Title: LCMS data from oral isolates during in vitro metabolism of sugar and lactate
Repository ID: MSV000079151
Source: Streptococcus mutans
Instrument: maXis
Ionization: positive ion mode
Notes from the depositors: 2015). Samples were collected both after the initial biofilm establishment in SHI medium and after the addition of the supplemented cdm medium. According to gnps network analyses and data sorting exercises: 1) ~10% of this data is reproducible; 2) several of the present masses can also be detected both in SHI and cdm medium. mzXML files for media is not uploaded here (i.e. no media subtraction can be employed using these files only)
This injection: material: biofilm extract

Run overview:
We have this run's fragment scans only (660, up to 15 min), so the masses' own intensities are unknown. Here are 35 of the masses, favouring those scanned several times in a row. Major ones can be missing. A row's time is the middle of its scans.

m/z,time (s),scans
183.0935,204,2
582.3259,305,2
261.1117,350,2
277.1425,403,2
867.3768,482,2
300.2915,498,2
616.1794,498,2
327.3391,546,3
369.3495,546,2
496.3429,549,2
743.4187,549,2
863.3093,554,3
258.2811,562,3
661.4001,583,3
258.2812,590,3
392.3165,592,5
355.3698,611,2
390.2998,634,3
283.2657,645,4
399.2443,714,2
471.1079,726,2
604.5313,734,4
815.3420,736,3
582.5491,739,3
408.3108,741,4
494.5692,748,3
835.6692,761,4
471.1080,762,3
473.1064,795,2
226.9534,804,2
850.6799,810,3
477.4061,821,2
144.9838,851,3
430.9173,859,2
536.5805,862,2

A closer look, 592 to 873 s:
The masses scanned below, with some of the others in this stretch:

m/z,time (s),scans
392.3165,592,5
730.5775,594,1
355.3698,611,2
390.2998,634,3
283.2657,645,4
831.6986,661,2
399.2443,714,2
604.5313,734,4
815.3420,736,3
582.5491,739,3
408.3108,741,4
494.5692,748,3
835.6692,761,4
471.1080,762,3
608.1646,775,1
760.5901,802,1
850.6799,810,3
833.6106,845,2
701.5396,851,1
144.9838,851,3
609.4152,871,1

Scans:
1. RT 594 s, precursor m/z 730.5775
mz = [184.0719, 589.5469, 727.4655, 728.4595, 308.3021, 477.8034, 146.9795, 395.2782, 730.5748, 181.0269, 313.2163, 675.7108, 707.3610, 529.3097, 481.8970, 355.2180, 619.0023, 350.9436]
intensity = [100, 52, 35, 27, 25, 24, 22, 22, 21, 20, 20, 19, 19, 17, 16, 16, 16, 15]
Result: Best ion formula, uncertain: C41H81NO7P+.

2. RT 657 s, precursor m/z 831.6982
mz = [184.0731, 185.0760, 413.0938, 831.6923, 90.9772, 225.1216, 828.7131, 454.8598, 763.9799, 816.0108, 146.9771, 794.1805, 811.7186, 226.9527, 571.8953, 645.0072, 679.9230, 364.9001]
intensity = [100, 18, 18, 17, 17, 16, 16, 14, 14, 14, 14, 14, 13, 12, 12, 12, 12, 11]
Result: Tentatively the lipid SM 42:0;O4 (C47H97N2O8P, [M+H-H2O]+).

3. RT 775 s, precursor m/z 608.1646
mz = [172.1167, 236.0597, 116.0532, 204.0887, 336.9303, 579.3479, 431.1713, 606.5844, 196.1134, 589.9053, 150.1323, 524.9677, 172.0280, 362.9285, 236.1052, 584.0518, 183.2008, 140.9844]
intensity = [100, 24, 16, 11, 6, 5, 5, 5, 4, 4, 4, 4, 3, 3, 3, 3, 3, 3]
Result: Ranked ion formulas (unconfirmed): C28H34NO10S2+ 0.17.

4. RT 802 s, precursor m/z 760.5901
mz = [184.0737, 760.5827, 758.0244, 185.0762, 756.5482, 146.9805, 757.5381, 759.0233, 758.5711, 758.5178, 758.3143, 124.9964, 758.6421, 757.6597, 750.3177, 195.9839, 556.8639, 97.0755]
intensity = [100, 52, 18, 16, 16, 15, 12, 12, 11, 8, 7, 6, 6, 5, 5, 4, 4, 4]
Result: Likely the lipid PC 34:1 (C42H82NO8P, [M+H]+). (p = 0.74)

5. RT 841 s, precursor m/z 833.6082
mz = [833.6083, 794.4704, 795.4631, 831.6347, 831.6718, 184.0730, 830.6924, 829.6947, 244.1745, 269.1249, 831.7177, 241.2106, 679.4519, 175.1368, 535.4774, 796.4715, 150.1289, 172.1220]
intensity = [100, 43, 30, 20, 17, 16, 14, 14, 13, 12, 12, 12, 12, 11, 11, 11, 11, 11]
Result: By mass alone: 150.1289 C10H16N+.

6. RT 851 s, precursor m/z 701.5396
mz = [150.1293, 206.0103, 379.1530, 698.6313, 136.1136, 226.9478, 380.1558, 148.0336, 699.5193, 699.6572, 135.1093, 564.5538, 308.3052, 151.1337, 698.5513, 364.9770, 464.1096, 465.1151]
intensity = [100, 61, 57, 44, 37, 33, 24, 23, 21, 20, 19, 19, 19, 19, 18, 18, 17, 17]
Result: By mass alone: 150.1293 C10H16N+, 136.1136 C9H14N+.

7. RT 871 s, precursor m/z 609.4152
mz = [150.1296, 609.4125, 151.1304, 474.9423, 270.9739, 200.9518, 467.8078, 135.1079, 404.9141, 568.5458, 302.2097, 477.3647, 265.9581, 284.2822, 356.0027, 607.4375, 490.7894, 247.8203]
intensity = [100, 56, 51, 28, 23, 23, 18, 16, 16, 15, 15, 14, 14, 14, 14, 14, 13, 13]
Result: Losses from the precursor: C5H8O4 to 477.3647.

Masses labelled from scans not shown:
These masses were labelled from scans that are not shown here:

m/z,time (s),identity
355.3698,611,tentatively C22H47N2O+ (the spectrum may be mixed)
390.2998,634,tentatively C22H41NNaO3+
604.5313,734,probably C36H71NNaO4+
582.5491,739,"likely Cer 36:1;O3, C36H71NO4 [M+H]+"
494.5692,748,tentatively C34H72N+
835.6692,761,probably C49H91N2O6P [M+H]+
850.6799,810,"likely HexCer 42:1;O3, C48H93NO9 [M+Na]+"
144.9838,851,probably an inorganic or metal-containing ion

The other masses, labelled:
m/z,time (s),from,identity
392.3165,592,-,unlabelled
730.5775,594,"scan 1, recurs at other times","tentatively C41H81NO7P+ (perhaps background, or a peak's tail)"
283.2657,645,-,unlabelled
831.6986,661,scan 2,"tentatively SM 42:0;O4, C47H97N2O8P [M+H-H2O]+"
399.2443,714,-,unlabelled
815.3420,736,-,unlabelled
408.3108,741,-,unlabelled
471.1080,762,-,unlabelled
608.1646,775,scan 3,unlabelled
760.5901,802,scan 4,"likely PC 34:1, C42H82NO8P [M+H]+"
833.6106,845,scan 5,unlabelled
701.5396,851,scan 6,unlabelled
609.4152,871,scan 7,unlabelled